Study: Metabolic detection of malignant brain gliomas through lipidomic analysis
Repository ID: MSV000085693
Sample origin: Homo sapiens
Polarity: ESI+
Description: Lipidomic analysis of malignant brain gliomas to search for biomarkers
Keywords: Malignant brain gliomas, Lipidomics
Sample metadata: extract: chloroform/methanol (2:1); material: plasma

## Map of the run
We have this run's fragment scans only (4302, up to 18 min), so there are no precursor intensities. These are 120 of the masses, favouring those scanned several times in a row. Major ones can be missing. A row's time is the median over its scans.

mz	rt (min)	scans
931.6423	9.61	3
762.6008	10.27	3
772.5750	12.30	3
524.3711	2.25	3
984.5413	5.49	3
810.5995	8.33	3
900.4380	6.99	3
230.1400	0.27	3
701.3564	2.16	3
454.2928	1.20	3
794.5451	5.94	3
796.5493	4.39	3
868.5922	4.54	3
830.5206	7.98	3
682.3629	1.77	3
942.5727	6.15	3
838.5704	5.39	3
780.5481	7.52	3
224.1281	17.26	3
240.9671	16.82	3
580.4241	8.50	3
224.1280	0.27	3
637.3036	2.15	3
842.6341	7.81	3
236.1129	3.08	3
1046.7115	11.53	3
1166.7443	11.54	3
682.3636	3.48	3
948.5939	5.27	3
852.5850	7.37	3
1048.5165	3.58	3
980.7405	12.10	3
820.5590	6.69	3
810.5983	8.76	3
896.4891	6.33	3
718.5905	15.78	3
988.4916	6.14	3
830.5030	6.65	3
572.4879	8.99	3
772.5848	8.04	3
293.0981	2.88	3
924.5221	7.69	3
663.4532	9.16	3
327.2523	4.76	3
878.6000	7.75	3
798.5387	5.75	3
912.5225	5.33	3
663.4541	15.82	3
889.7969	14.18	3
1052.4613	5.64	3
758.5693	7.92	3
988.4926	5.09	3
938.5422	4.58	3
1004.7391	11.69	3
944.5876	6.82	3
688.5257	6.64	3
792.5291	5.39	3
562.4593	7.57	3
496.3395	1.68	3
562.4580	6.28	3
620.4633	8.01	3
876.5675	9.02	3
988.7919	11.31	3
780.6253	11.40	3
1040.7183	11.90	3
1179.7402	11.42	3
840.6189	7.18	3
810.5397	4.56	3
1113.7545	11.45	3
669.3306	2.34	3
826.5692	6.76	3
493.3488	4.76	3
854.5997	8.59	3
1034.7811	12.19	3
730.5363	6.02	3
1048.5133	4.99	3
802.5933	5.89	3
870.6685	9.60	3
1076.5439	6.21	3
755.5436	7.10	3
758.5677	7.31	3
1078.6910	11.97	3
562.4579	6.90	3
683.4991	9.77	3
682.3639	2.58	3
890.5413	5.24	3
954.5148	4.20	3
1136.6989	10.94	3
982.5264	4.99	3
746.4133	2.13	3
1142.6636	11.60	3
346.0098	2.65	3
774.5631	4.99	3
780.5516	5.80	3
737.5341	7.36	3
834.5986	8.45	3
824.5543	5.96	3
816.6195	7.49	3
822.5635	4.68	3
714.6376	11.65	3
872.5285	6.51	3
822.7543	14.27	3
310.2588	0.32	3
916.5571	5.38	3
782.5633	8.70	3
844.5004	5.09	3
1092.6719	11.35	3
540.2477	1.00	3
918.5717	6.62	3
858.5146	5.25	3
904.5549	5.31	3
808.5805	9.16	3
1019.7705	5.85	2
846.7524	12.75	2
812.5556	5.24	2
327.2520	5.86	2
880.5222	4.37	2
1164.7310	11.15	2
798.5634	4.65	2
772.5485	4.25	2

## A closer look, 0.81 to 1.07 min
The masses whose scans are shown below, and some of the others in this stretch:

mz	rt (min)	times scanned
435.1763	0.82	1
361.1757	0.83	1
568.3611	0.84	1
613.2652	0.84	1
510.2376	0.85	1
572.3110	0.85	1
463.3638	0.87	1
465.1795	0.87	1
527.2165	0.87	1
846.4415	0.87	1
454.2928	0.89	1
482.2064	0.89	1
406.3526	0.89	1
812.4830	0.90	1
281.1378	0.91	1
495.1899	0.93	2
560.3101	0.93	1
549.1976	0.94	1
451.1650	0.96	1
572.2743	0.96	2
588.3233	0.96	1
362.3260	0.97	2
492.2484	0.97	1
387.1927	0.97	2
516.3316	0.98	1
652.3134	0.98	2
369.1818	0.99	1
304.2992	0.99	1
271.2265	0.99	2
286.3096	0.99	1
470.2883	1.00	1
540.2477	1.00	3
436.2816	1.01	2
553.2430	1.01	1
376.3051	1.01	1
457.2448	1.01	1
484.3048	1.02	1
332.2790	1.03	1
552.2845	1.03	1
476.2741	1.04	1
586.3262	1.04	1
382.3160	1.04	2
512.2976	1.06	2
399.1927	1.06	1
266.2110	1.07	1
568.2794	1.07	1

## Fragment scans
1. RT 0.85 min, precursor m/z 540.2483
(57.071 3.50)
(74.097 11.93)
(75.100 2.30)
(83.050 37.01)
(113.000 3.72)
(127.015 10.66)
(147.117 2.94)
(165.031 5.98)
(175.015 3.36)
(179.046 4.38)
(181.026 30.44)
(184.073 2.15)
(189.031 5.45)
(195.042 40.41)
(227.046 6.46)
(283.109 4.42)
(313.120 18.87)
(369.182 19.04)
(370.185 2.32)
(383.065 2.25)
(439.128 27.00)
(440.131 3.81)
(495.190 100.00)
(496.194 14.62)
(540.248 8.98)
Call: Losses from the precursor: C2H7N to 495.190. Low-mass fragments fit 74.097 C4H12N+.

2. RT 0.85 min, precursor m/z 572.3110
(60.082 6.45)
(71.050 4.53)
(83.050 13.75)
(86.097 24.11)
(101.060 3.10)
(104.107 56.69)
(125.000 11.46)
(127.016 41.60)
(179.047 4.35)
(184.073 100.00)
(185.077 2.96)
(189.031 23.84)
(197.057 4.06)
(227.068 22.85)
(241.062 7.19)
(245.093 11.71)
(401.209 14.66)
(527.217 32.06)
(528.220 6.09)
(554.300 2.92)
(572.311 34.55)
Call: Low-mass fragments fit 104.107 C5H14NO+, 86.097 C5H12N+, 60.082 C3H10N+. Possible markers: 104.107 (choline).

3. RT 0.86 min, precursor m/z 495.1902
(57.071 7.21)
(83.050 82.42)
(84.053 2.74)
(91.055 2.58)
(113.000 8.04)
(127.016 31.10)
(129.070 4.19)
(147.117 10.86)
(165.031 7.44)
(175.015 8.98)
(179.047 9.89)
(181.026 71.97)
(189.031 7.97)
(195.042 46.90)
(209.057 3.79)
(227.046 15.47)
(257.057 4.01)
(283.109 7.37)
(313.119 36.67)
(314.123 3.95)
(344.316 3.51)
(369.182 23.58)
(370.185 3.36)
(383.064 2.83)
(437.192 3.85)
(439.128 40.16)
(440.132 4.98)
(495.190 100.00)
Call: Losses from the precursor: C4H8 to 439.128. Low-mass fragments fit 129.070 C10H9+, 57.071 C4H9+. Formula candidates: C21H37O9P2+ 0.25.

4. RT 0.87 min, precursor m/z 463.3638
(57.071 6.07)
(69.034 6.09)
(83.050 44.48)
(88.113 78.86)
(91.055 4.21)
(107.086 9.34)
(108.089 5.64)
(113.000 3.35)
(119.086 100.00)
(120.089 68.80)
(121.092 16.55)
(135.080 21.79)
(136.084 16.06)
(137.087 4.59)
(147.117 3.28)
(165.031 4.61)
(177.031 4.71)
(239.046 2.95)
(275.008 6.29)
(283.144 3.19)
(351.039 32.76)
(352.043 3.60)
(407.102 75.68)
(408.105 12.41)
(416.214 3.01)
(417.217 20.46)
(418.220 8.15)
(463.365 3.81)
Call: Low-mass fragments fit 119.086 C9H11+, 107.086 C8H11+, 88.113 C5H14N+, 69.034 C4H5O+, 57.071 C4H9+.

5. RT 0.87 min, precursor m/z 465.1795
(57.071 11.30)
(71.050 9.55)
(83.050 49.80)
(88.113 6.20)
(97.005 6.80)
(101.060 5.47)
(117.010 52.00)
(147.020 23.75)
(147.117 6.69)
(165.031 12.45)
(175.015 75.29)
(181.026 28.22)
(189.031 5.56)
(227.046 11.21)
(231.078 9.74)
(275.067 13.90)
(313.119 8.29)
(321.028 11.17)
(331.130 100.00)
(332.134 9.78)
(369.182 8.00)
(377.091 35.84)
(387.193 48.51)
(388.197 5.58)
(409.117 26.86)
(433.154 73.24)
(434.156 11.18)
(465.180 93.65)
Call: Ion formula probably C20H35O8P2+. Another ion of the same compound would help confirm this.
Peak formulas, by exact mass: 57.071 C4H9+ | 71.050 C4H7O+ | 83.050 C5H7O+ | 97.005 CH6O3P+ | 101.060 C5H9O2+ | 147.020 C5H8O3P+ | 147.117 C11H15+ | 165.031 C5H10O4P+ | 175.015 C6H8O4P+ | 181.026 C5H10O5P+ | 189.031 C7H10O4P+ | 227.046 C10H12O4P+ | 231.078 C10H16O4P+ | 313.119 C15H22O5P+ | 321.028 C11H15O7P2+ | 369.182 C19H30O5P+ (CH5O3P lost) | 377.091 C15H23O7P2+ (C5H12O lost) | 409.117 C16H27O8P2+ (C4H8 lost) | 433.154 C19H31O7P2+ (CH4O lost) | 465.180 precursor

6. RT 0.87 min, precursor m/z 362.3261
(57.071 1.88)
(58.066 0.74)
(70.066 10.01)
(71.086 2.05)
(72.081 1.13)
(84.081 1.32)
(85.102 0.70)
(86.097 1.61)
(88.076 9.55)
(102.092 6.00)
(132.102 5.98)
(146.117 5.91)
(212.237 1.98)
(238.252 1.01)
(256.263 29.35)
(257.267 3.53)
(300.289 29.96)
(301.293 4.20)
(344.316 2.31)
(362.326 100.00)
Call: Tentatively CCCCCCCCCCCCN(CCOCCO)CCOCCO or a related isomer (C20H43NO4, [M+H]+).
Peak formulas, by exact mass: 57.071 C4H9+ | 70.066 C4H8N+ | 71.086 C5H11+ | 84.081 C5H10N+ | 86.097 C5H12N+ | 88.076 C4H10NO+ | 102.092 C5H12NO+ | 132.102 C6H14NO2+ | 146.117 C7H16NO2+ | 212.237 C14H30N+ | 256.263 C16H34NO+ | 300.289 C18H38NO2+ (C2H6O2 lost) | 344.316 C20H42NO3+ (H2O lost) | 362.326 precursor

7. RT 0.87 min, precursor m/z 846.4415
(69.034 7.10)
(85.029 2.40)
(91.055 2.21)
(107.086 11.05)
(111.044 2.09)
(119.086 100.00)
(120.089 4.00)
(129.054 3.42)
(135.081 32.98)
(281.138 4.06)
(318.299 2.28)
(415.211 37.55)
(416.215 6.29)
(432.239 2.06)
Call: Low-mass fragments fit 119.086 C9H11+, 107.086 C8H11+, 69.034 C4H5O+.

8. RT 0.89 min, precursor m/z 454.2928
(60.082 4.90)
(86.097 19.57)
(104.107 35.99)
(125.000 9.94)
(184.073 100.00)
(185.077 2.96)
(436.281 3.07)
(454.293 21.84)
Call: [M+H]+ of LPC 13:0, C21H44NO7P (rule-based lipid annotation).
Peak formulas, by exact mass: 60.082 C3H10N+ | 86.097 C5H12N+ | 104.107 C5H14NO+ | 125.000 C2H6O4P+ | 184.073 C5H15NO4P+ | 454.293 precursor

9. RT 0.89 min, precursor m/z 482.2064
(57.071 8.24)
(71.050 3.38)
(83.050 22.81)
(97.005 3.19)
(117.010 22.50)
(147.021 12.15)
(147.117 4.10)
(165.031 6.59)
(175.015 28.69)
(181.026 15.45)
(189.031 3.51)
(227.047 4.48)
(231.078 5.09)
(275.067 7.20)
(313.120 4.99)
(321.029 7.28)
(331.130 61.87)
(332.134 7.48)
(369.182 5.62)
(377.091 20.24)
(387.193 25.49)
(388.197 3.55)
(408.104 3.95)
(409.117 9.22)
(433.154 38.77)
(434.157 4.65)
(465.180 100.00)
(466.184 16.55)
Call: Ion formula probably C20H38NO8P2+.
Peak formulas, by exact mass: 57.071 C4H9+ | 83.050 C5H7O+ | 147.021 C5H8O3P+ | 147.117 C11H15+ | 165.031 C5H10O4P+ | 175.015 C6H8O4P+ | 181.026 C5H10O5P+ | 227.047 C10H12O4P+ | 231.078 C10H16O4P+ | 313.120 C15H22O5P+ | 369.182 C19H30O5P+ | 409.117 C16H27O8P2+ (C4H11N lost) | 433.154 C19H31O7P2+ | 465.180 C20H35O8P2+ (NH3 lost)

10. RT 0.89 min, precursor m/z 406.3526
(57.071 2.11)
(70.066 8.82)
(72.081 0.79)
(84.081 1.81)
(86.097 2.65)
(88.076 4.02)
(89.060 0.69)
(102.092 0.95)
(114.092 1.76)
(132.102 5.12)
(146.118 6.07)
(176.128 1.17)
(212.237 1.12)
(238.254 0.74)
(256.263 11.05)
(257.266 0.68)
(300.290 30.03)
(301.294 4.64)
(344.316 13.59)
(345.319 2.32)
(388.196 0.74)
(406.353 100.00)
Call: Tentatively CCCCCCCCCCCCN(CCOCCO)CCOCCOCCO or a related isomer (C22H47NO5, [M+H]+).
Peak formulas, by exact mass: 57.071 C4H9+ | 70.066 C4H8N+ | 84.081 C5H10N+ | 86.097 C5H12N+ | 88.076 C4H10NO+ | 114.092 C6H12NO+ | 132.102 C6H14NO2+ | 146.118 C7H16NO2+ | 256.263 C16H34NO+ | 300.290 C18H38NO2+ | 344.316 C20H42NO3+ (C2H6O2 lost) | 406.353 precursor

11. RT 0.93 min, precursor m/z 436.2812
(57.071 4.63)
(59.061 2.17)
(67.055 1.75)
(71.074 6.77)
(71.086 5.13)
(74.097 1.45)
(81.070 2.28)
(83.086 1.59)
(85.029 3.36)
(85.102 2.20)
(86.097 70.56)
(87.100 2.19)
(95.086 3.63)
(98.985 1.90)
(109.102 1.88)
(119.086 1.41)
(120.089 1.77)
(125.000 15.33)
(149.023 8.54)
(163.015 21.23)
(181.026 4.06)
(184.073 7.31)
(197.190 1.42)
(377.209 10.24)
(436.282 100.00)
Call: A weak lead: LPC 13:0, C21H44NO7P, [M+H-H2O]+. Another ion of the same compound would help confirm this.
Peak formulas, by exact mass: 57.071 C4H9+ | 71.086 C5H11+ | 85.029 C4H5O2+ | 86.097 C5H12N+ | 95.086 C7H11+ | 125.000 C2H6O4P+ | 149.023 C8H5O3+ | 163.015 C5H8O4P+ | 181.026 C5H10O5P+ | 184.073 C5H15NO4P+ | 377.209 C18H34O6P+ (C3H9N lost) | 436.282 precursor

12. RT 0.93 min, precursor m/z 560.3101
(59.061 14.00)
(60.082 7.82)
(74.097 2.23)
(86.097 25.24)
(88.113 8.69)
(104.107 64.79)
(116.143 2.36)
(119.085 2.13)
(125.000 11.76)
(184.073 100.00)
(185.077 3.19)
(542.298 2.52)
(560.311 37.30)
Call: Ion formula probably C26H52KNO7P+. The call may need more than this one scan.
Peak formulas, by exact mass: 60.082 C3H10N+ | 86.097 C5H12N+ | 88.113 C5H14N+ | 104.107 C5H14NO+ | 560.311 precursor

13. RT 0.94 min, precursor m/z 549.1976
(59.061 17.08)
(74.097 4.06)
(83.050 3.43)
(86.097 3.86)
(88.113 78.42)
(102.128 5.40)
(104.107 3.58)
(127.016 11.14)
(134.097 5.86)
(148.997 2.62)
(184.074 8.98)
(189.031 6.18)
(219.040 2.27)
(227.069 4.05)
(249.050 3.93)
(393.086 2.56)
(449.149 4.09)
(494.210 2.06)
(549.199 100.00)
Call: Ion formula probably C22H40NaO10P2+. Another ion of the same compound would help confirm this.

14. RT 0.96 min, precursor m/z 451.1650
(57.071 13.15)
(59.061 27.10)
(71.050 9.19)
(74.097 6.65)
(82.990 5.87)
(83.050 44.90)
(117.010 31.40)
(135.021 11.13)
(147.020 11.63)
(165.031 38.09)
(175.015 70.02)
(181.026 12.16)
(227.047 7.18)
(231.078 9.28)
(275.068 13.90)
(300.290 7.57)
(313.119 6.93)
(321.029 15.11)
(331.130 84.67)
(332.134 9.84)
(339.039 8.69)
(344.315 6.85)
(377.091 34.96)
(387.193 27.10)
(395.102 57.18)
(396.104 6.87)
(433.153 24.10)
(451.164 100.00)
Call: Ion formula probably C19H33O8P2+.
Peak formulas, by exact mass: 57.071 C4H9+ | 71.050 C4H7O+ | 82.990 H4O3P+ | 83.050 C5H7O+ | 135.021 C4H8O3P+ | 147.020 C5H8O3P+ | 165.031 C5H10O4P+ | 175.015 C6H8O4P+ | 181.026 C5H10O5P+ | 227.047 C10H12O4P+ | 231.078 C10H16O4P+ | 313.119 C15H22O5P+ | 321.029 C11H15O7P2+ | 339.039 C11H17O8P2+ | 377.091 C15H23O7P2+ (C4H10O lost) | 395.102 C15H25O8P2+ (C4H8 lost) | 433.153 C19H31O7P2+ (H2O lost) | 451.164 precursor

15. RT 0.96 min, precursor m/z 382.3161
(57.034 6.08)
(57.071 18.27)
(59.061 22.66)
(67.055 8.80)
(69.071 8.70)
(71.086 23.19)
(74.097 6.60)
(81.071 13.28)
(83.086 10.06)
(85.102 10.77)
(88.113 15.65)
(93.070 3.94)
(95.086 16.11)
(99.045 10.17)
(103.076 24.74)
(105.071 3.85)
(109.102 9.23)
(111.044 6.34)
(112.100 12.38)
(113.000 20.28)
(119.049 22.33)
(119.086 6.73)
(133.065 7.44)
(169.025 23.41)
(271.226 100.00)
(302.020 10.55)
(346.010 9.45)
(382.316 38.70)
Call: Low-mass fragments fit 119.086 C9H11+, 109.102 C8H13+, 95.086 C7H11+, 88.113 C5H14N+, 85.102 C6H13+, 83.086 C6H11+, 81.071 C6H9+, 74.097 C4H12N+, 71.086 C5H11+, 69.071 C5H9+, 67.055 C5H7+, 59.061 C2H7N2+, 57.071 C4H9+, 57.034 C3H5O+.

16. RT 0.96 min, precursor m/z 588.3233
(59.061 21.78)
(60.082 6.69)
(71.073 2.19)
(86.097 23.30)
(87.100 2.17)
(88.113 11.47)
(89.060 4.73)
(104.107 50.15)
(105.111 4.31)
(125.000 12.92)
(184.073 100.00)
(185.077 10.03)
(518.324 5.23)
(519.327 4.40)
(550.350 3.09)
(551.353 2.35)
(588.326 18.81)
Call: Low-mass fragments fit 104.107 C5H14NO+, 88.113 C5H14N+, 86.097 C5H12N+, 60.082 C3H10N+, 59.061 C2H7N2+. Possible markers: 104.107 (choline).

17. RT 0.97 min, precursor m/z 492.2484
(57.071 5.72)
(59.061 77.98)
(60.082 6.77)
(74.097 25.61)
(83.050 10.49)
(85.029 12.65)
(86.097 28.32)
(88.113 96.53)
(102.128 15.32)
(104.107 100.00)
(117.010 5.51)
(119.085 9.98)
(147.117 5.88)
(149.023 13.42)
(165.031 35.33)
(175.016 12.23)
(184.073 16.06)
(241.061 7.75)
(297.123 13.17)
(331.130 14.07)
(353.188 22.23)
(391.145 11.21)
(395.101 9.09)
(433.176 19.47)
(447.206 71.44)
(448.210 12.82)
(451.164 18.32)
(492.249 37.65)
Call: Elutes with scan 8, and the two masses fit one molecule, C21H44NO7P, as [M+H]+ there and [M+K]+ here. Likely the lipid LPC 13:0 (C21H44NO7P, [M+K]+).
Peak formulas, by exact mass: 57.071 C4H9+ | 60.082 C3H10N+ | 74.097 C4H12N+ | 83.050 C5H7O+ | 85.029 C4H5O2+ | 86.097 C5H12N+ | 88.113 C5H14N+ | 102.128 C6H16N+ | 104.107 C5H14NO+ | 119.085 C9H11+ | 147.117 C11H15+ | 149.023 C8H5O3+ | 353.188 C19H30O4P+ | 433.176 C18H35KO7P+ (C3H9N lost) | 492.249 precursor

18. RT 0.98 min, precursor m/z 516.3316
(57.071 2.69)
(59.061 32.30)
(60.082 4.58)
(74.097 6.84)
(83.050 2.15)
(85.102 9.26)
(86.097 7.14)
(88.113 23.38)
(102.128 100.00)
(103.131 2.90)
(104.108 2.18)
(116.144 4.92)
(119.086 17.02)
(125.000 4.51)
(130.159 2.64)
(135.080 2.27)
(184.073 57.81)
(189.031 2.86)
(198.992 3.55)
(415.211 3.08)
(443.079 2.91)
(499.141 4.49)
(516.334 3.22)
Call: Low-mass fragments fit 119.086 C9H11+, 102.128 C6H16N+, 88.113 C5H14N+, 86.097 C5H12N+, 85.102 C6H13+, 74.097 C4H12N+, 59.061 C2H7N2+.

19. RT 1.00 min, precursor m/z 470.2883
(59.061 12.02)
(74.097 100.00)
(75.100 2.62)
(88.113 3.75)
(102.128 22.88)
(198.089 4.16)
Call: Low-mass fragments fit 102.128 C6H16N+, 74.097 C4H12N+, 59.061 C2H7N2+.

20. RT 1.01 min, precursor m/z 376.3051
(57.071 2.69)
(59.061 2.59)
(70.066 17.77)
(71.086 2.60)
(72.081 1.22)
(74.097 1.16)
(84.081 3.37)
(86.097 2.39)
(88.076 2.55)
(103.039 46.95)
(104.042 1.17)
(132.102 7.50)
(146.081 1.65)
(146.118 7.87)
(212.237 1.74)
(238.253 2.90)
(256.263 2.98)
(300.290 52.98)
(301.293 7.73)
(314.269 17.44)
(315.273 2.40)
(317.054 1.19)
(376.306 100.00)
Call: Likely formula C20H41NO5 ([M+H]+, ion C20H42NO5+).
Peak formulas, by exact mass: 57.071 C4H9+ | 70.066 C4H8N+ | 71.086 C5H11+ | 84.081 C5H10N+ | 86.097 C5H12N+ | 88.076 C4H10NO+ | 103.039 C4H7O3+ | 132.102 C6H14NO2+ | 146.118 C7H16NO2+ | 238.253 C16H32N+ | 256.263 C16H34NO+ | 300.290 C18H38NO2+ (C2H4O3 lost) | 314.269 C18H36NO3+ (C2H6O2 lost) | 376.306 precursor

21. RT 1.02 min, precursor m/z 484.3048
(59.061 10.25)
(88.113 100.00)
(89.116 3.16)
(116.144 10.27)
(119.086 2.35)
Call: Ion formula probably C29H42NO5+. Another ion of the same compound would help confirm this.
Peak formulas, by exact mass: 88.113 C5H14N+ | 116.144 C7H18N+

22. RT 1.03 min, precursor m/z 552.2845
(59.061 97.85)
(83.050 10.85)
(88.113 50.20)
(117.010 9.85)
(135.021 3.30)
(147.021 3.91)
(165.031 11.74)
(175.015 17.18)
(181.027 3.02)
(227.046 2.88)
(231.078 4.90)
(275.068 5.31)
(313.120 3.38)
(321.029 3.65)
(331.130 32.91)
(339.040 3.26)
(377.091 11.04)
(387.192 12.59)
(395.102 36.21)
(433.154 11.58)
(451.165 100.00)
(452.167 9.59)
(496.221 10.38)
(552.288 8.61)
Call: Low-mass fragments fit 88.113 C5H14N+, 59.061 C2H7N2+.

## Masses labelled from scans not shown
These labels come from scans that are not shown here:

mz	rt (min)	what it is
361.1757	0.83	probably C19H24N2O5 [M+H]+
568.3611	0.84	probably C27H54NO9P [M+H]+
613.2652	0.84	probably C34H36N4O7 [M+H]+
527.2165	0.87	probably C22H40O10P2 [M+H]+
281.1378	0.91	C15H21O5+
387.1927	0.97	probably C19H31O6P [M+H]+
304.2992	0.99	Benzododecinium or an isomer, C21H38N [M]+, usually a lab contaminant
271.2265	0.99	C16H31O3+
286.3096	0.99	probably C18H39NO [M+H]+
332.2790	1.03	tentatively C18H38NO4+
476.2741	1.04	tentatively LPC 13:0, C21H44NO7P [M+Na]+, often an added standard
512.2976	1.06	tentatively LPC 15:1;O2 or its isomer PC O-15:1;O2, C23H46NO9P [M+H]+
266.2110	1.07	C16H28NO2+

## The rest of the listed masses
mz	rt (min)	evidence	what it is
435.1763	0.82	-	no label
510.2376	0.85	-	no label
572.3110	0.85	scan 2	no label
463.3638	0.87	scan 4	no label
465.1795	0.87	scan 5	tentatively C20H35O8P2+
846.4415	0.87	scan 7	no label
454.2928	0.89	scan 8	LPC 13:0, C21H44NO7P [M+H]+
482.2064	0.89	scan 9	tentatively C20H38NO8P2+
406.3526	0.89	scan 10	tentatively CCCCCCCCCCCCN(CCOCCO)CCOCCOCCO or an isomer, C22H47NO5 [M+H]+, usually a lab contaminant
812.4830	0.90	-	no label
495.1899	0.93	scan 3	no label
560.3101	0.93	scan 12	tentatively C26H52KNO7P+
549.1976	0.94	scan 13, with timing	probably [M+Na]+ of the molecule that gives 527.2165 (C22H40O10P2)
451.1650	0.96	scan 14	tentatively C19H33O8P2+
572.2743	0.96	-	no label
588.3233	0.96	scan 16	no label
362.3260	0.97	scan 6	tentatively CCCCCCCCCCCCN(CCOCCO)CCOCCO or an isomer, C20H43NO4 [M+H]+, usually a lab contaminant
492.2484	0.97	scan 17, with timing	probably [M+K]+ of the molecule that gives 454.2928 (LPC 13:0)
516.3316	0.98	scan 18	no label
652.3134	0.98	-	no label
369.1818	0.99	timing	probably [M+H-H2O]+ of the molecule that gives 387.1927 (C19H31O6P)
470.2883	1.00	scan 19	no label
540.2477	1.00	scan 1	no label
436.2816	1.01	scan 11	tentatively LPC 13:0, C21H44NO7P [M+H-H2O]+, often an added standard
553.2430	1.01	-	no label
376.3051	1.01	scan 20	probably C20H41NO5 [M+H]+
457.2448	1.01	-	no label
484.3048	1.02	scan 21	tentatively C29H42NO5+
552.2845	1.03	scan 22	no label
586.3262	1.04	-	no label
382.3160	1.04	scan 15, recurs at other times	no label (perhaps background, or a peak's tail)
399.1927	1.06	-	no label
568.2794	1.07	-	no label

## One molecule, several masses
- At 0.87 min, 2 masses probably come from one molecule, C22H40O10P2: 527.2165 [M+H]+ and 549.1976 [M+Na]+.
- At 0.89 min, 2 masses probably come from one molecule, LPC 13:0 (C21H44NO7P): 454.2928 [M+H]+ and 492.2484 [M+K]+.
- At 0.97 min, 2 masses probably come from one molecule, C19H31O6P: 387.1927 [M+H]+ and 369.1818 [M+H-H2O]+.